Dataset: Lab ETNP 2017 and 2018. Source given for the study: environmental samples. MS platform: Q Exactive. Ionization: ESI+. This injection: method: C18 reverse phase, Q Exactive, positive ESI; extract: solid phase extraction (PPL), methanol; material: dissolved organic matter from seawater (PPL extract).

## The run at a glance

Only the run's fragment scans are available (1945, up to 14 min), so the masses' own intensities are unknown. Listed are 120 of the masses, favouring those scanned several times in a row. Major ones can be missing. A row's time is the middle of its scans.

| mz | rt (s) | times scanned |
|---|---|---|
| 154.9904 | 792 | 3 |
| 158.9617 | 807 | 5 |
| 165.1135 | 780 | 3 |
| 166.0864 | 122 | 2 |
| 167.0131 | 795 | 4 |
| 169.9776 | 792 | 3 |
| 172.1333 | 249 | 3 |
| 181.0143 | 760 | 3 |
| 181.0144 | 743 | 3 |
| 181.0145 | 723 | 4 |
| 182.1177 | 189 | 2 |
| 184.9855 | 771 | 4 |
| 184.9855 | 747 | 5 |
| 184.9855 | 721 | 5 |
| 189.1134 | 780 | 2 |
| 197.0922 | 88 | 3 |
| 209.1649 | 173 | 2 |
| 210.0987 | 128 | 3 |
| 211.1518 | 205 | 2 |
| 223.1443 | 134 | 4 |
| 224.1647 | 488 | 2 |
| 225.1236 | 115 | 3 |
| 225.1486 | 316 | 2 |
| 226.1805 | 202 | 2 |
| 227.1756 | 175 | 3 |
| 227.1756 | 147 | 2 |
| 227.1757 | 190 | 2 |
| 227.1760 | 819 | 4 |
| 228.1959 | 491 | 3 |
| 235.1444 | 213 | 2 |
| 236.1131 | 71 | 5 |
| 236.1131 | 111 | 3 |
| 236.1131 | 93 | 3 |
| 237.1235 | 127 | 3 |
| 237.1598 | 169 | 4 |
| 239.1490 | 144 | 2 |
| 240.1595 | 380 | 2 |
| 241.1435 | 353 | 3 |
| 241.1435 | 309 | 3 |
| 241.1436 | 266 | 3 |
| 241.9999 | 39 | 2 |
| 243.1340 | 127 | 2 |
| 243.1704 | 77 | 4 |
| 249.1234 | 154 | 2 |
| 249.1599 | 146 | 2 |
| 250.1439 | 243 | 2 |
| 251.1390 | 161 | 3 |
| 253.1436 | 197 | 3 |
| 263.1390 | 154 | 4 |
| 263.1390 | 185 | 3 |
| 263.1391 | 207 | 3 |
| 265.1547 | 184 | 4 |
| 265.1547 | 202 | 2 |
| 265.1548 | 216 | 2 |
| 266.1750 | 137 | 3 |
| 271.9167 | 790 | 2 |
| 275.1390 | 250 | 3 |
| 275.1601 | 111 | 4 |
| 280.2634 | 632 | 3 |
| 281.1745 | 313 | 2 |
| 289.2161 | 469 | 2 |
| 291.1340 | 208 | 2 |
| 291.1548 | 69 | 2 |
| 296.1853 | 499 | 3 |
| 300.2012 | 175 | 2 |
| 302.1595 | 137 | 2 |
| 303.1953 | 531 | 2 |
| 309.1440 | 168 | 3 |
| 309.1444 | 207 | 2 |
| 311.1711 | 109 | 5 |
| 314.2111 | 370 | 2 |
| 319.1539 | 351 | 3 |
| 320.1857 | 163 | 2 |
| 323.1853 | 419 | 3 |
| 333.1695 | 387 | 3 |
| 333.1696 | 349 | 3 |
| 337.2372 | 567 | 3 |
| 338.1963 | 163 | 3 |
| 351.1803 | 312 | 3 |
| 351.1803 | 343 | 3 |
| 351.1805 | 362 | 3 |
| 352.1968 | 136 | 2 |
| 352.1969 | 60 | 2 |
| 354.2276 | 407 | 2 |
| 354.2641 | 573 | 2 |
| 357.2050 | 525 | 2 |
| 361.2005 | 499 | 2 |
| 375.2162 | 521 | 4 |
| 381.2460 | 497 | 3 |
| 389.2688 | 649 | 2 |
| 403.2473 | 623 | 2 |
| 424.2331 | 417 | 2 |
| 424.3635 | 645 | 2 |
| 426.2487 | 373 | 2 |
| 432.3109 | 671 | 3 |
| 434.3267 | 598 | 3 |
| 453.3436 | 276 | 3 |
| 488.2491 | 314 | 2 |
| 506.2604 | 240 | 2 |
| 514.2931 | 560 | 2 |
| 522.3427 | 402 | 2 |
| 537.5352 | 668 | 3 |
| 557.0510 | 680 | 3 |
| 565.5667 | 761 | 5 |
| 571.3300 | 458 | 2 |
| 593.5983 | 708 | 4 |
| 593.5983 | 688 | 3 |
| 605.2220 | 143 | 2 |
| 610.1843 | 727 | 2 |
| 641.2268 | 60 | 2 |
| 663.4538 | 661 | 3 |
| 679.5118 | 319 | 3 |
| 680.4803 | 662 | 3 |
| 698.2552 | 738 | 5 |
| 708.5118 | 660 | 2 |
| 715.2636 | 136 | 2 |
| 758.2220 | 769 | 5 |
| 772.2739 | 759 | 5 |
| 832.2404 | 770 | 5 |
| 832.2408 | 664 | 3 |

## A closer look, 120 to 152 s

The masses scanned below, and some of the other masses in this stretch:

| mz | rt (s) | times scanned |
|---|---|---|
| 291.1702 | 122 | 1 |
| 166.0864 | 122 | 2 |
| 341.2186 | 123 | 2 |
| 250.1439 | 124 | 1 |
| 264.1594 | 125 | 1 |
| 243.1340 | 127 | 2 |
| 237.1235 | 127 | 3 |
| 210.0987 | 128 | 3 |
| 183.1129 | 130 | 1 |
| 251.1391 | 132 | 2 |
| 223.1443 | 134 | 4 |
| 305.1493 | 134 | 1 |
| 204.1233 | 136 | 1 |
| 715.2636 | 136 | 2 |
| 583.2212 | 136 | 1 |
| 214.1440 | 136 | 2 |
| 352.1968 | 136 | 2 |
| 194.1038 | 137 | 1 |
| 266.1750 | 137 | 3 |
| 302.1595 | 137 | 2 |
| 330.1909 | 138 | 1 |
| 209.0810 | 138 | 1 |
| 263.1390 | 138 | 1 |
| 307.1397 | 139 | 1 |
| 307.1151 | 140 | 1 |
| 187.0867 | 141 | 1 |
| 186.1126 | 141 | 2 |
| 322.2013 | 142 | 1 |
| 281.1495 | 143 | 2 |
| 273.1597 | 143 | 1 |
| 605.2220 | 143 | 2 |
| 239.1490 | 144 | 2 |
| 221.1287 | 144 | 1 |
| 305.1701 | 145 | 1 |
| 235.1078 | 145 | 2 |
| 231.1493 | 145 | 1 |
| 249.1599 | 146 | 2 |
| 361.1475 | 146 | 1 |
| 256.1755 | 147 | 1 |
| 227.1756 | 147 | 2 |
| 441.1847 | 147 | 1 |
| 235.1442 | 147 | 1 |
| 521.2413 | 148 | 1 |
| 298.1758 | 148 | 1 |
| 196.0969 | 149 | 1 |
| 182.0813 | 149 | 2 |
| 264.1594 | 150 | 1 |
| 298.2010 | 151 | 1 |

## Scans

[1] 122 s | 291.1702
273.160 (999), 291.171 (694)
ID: Tentatively Procaterol, CCC(NC(C)C)C(O)c1ccc(O)c2nc(O)ccc12 or a related isomer (C16H22N2O3, [M+H]+).
Ranked candidates for C16H22N2O3 [M+H]+: Procaterol, CCC(NC(C)C)C(O)c1ccc(O)c2nc(O)ccc12 (39%) | CC1CC23NC4CCN2C(=O)CCC32C(CC(=O)C42)C1O (in silico) (3%) | none of these (58%)

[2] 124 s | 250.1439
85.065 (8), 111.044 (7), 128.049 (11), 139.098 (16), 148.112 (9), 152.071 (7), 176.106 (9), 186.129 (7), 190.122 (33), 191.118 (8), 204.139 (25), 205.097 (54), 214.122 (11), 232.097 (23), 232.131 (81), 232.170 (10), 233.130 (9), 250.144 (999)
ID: Assigned ions: 214.122 C14H16NO+, 204.139 C13H18NO+, 190.122 C12H16NO+, 128.049 C9H6N+. Best ion formula, uncertain: C14H20NO3+.

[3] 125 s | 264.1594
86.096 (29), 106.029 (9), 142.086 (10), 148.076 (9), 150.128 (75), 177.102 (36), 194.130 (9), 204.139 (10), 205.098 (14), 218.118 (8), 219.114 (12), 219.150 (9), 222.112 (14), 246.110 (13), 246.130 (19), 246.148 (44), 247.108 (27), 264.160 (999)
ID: Peaks explained: 246.148 C15H20NO2+, 150.128 C10H16N+, 86.096 C5H12N+. Likely formula C15H21NO3 ([M+H]+, ion C15H22NO3+).

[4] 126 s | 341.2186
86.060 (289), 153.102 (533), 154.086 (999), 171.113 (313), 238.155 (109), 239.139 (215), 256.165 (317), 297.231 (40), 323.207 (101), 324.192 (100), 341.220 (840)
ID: Fragment formulas: 154.086 C8H12NO2+, 153.102 C8H13N2O+. Composition C16H29N4O4+; not identified further.

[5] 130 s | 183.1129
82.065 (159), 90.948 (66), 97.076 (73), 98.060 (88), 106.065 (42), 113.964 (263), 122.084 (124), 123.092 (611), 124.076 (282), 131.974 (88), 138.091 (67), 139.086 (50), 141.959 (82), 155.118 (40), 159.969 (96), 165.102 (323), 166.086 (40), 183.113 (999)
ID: Peaks explained: 165.102 C9H13N2O+, 123.092 C7H11N2+. Best ion formula, uncertain: C9H15N2O2+.

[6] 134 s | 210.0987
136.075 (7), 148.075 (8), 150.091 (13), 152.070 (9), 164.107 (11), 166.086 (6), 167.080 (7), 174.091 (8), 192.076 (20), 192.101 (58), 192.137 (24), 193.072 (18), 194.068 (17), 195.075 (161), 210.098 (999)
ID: Fragments: 194.068 C7H8N5O2+, 193.072 C8H9N4O2+. Likely formula C8H11N5O2 ([M+H]+, ion C8H12N5O2+).
Ranked candidates for C8H11N5O2 [M+H]+: 2-amino-6-methoxy-7,9-dimethylpurin-8-one, COc1nc(N)nc2c1n(C)c(=O)n2C (8%) | 8-hydroxy-6-imino-1,3,9-trimethylpurin-2-one, Cn1c(=N)c2nc(O)n(C)c2n(C)c1=O (5%) | none of these (87%)

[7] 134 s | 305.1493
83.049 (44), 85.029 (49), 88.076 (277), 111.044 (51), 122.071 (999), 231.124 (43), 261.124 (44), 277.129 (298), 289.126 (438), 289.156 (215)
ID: Fragments with one fitting formula: 122.071 C6H8N3+, 111.044 C6H7O2+, 88.076 C4H10NO+.

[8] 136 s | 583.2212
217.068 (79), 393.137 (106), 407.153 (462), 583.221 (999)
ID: Tentative formulas, best first: C22H40NaO16+ 0.44.

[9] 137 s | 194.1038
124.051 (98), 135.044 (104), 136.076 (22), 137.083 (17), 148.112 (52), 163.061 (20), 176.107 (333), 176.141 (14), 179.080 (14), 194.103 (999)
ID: Peaks explained: 163.061 C7H7N4O+, 137.083 C6H9N4+, 124.051 C5H6N3O+. Best ion formula, uncertain: C8H12N5O+.

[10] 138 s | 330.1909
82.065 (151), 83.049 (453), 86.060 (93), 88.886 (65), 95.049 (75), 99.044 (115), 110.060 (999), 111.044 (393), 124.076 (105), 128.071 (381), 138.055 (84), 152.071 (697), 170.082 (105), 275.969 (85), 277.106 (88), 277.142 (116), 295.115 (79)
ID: Fragments: 152.071 C8H10NO2+, 111.044 C6H7O2+, 110.060 C6H8NO+, 83.049 C5H7O+. Best ion formula, uncertain: C16H28NO6+.

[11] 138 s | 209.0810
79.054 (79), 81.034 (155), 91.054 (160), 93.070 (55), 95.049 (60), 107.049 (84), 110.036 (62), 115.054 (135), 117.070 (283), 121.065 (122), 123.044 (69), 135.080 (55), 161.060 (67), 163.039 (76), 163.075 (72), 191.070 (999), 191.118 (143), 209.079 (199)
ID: Best ion formula, uncertain: C11H13O4+. This spectrum alone may not be enough to confirm it.

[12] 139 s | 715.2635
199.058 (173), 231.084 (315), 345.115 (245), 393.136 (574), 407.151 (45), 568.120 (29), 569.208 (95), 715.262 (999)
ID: Likely formula C27H48O20 ([M+Na]+, ion C27H48NaO20+).

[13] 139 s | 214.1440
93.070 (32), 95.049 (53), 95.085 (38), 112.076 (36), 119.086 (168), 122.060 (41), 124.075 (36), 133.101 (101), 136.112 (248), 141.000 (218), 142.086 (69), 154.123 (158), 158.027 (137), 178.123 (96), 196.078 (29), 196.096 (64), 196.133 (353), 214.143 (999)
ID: Peaks explained: 196.133 C11H18NO2+, 136.112 C9H14N+. Likely formula C11H19NO3 ([M+H]+, ion C11H20NO3+).

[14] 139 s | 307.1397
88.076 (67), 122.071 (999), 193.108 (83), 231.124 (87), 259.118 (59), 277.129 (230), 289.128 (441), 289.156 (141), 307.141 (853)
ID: Fragment formulas: 289.128 C14H17N4O3+, 277.129 C13H17N4O3+, 231.124 C12H15N4O+, 193.108 C9H13N4O+, 122.071 C6H8N3+, 88.076 C4H10NO+. C14H19N4O4+ fits the precursor's mass; [M+H]+ of C14H18N4O4. Structure not assigned.

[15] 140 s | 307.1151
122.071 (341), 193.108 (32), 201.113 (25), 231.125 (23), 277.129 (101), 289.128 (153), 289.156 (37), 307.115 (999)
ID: Likely formula C14H20O6 ([M+Na]+, ion C14H20NaO6+). This ion alone may not settle the call.

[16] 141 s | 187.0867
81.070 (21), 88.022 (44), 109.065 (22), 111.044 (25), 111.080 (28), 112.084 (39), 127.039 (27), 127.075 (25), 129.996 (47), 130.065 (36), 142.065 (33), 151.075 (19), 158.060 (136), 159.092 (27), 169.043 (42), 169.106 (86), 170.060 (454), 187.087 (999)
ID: Likely formula C11H10N2O ([M+H]+, ion C11H11N2O+).

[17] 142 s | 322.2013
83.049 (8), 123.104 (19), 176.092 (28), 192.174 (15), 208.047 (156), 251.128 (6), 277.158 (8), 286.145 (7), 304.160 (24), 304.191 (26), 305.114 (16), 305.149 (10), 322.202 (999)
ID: Best ion formula, uncertain: C18H28NO4+. This spectrum alone may not be enough to confirm it.

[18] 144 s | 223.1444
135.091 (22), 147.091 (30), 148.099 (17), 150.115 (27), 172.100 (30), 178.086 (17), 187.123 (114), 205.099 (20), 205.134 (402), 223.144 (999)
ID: Peaks explained: 205.134 C12H17N2O+, 187.123 C12H15N2+. Composition C12H19N2O2+; not identified further.

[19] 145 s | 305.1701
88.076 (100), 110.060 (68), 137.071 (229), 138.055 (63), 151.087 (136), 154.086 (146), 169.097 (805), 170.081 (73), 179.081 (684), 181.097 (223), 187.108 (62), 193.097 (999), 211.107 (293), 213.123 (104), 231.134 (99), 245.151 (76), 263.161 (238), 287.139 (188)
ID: Fragments with one fitting formula: 169.097 C8H13N2O2+, 154.086 C8H12NO2+, 151.087 C8H11N2O+, 110.060 C6H8NO+, 88.076 C4H10NO+.

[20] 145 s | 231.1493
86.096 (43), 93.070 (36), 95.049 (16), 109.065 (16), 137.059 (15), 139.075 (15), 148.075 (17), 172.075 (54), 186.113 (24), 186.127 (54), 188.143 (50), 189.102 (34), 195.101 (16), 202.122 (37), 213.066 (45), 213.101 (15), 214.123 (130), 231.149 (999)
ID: Peaks explained: 214.123 C14H16NO+, 186.127 C13H16N+. Composition C14H19N2O+; not identified further.

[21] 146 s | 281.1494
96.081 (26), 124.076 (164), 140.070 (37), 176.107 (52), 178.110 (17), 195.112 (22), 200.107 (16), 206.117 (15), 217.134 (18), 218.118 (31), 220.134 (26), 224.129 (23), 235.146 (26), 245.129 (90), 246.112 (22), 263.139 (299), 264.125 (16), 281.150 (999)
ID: Assigned product ions: 263.139 C14H19N2O3+, 124.076 C7H10NO+. Composition C14H21N2O4+; not identified further.

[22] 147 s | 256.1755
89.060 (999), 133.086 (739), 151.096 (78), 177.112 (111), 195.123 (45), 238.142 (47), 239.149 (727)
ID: Peaks explained: 239.149 C10H23O6+, 177.112 C8H17O4+, 151.096 C6H15O4+, 89.060 C4H9O2+. pentaethylene glycol, OCCOCCOCCOCCOCCO; C10H22O6, [M+NH4]+. No standard was run.
Ranked candidates for C10H22O6 [M+NH4]+: pentaethylene glycol, OCCOCCOCCOCCOCCO (91%) | none of these (9%)

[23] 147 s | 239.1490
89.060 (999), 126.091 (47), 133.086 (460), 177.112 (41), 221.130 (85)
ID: Elutes with scan 22, and together they fit one molecule, C10H22O6, as [M+NH4]+ there and [M+H]+ here. Assigned ions: 177.112 C8H17O4+, 89.060 C4H9O2+. Likely pentaethylene glycol, OCCOCCOCCOCCOCCO (C10H22O6, [M+H]+).
Ranked candidates for C10H22O6 [M+H]+: pentaethylene glycol, OCCOCCOCCOCCOCCO (83%) | none of these (17%)

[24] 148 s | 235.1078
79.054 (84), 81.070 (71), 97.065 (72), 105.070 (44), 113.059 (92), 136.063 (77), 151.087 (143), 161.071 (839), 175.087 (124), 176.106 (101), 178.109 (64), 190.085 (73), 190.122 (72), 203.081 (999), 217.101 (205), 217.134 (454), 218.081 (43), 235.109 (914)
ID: Best ion formula, uncertain: C12H15N2O3+. This spectrum alone may not be enough to confirm it.

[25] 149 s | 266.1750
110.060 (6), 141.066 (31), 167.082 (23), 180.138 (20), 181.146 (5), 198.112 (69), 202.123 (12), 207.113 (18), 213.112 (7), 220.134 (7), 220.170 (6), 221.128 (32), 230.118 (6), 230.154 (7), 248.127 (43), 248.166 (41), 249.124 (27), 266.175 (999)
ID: Fragments: 202.123 C13H16NO+, 198.112 C10H16NO3+, 180.138 C11H18NO+. Best ion formula, uncertain: C15H24NO3+.

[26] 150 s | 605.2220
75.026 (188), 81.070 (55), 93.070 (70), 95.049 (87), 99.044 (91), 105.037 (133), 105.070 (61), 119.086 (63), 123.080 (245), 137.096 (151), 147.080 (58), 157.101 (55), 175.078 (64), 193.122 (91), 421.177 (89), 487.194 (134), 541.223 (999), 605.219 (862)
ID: Fragments with one fitting formula: 137.096 C9H13O+, 123.080 C8H11O+, 99.044 C5H7O2+, 95.049 C6H7O+, 93.070 C7H9+.

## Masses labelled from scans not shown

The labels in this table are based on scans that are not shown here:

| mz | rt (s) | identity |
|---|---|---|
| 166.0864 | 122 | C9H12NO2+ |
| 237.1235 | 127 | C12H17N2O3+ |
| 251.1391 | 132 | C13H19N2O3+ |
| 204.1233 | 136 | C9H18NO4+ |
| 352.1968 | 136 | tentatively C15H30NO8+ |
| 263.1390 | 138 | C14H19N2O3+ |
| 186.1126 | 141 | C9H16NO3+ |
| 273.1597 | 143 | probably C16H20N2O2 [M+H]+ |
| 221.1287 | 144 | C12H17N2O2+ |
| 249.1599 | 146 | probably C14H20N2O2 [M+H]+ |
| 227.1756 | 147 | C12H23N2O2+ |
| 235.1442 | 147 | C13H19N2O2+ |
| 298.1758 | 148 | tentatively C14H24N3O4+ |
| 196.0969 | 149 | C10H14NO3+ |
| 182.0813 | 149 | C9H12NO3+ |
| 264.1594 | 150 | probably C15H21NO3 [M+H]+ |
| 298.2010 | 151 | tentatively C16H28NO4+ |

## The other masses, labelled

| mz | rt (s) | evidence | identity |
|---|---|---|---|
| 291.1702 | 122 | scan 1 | tentatively Procaterol or an isomer, C16H22N2O3 [M+H]+ |
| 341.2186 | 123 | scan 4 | C16H29N4O4+ |
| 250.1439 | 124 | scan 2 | tentatively C14H20NO3+ |
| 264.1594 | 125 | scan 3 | probably C15H21NO3 [M+H]+ |
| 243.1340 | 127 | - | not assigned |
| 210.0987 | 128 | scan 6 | probably C8H11N5O2 [M+H]+ |
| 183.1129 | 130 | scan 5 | tentatively C9H15N2O2+ |
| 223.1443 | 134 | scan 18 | C12H19N2O2+ |
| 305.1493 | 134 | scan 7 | not assigned |
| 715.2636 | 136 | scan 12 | probably C27H48O20 [M+Na]+ |
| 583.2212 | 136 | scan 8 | not assigned |
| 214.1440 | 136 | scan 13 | probably C11H19NO3 [M+H]+ |
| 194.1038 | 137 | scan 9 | tentatively C8H12N5O+ |
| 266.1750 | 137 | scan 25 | tentatively C15H24NO3+ |
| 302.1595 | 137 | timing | probably [M+NH4]+ of the molecule that gives 307.1151 (C14H20O6) |
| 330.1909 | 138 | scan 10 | tentatively C16H28NO6+ |
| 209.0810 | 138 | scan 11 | tentatively C11H13O4+ |
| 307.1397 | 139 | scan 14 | probably C14H18N4O4 [M+H]+ |
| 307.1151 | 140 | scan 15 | probably C14H20O6 [M+Na]+ |
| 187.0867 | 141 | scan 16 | probably C11H10N2O [M+H]+ |
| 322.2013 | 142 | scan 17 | tentatively C18H28NO4+ |
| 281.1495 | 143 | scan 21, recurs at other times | C14H21N2O4+ (perhaps background, or a peak's tail) |
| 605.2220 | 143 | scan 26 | not assigned |
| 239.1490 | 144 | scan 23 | likely pentaethylene glycol, C10H22O6 [M+H]+, usually a lab contaminant |
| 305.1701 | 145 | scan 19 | not assigned |
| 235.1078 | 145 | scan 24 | tentatively C12H15N2O3+ |
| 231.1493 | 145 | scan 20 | C14H19N2O+ |
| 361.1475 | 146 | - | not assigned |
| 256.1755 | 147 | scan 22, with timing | probably [M+NH4]+ of the molecule that gives 239.1490 (likely pentaethylene glycol), usually a lab contaminant |
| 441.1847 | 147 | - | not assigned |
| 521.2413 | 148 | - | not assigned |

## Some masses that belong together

- At 140 s, 2 masses probably come from one molecule, C14H20O6: 307.1151 [M+Na]+ and 302.1595 [M+NH4]+.
- At 144 s, 2 masses probably come from one molecule, likely pentaethylene glycol (C10H22O6), usually a lab contaminant: 239.1490 [M+H]+ and 256.1755 [M+NH4]+.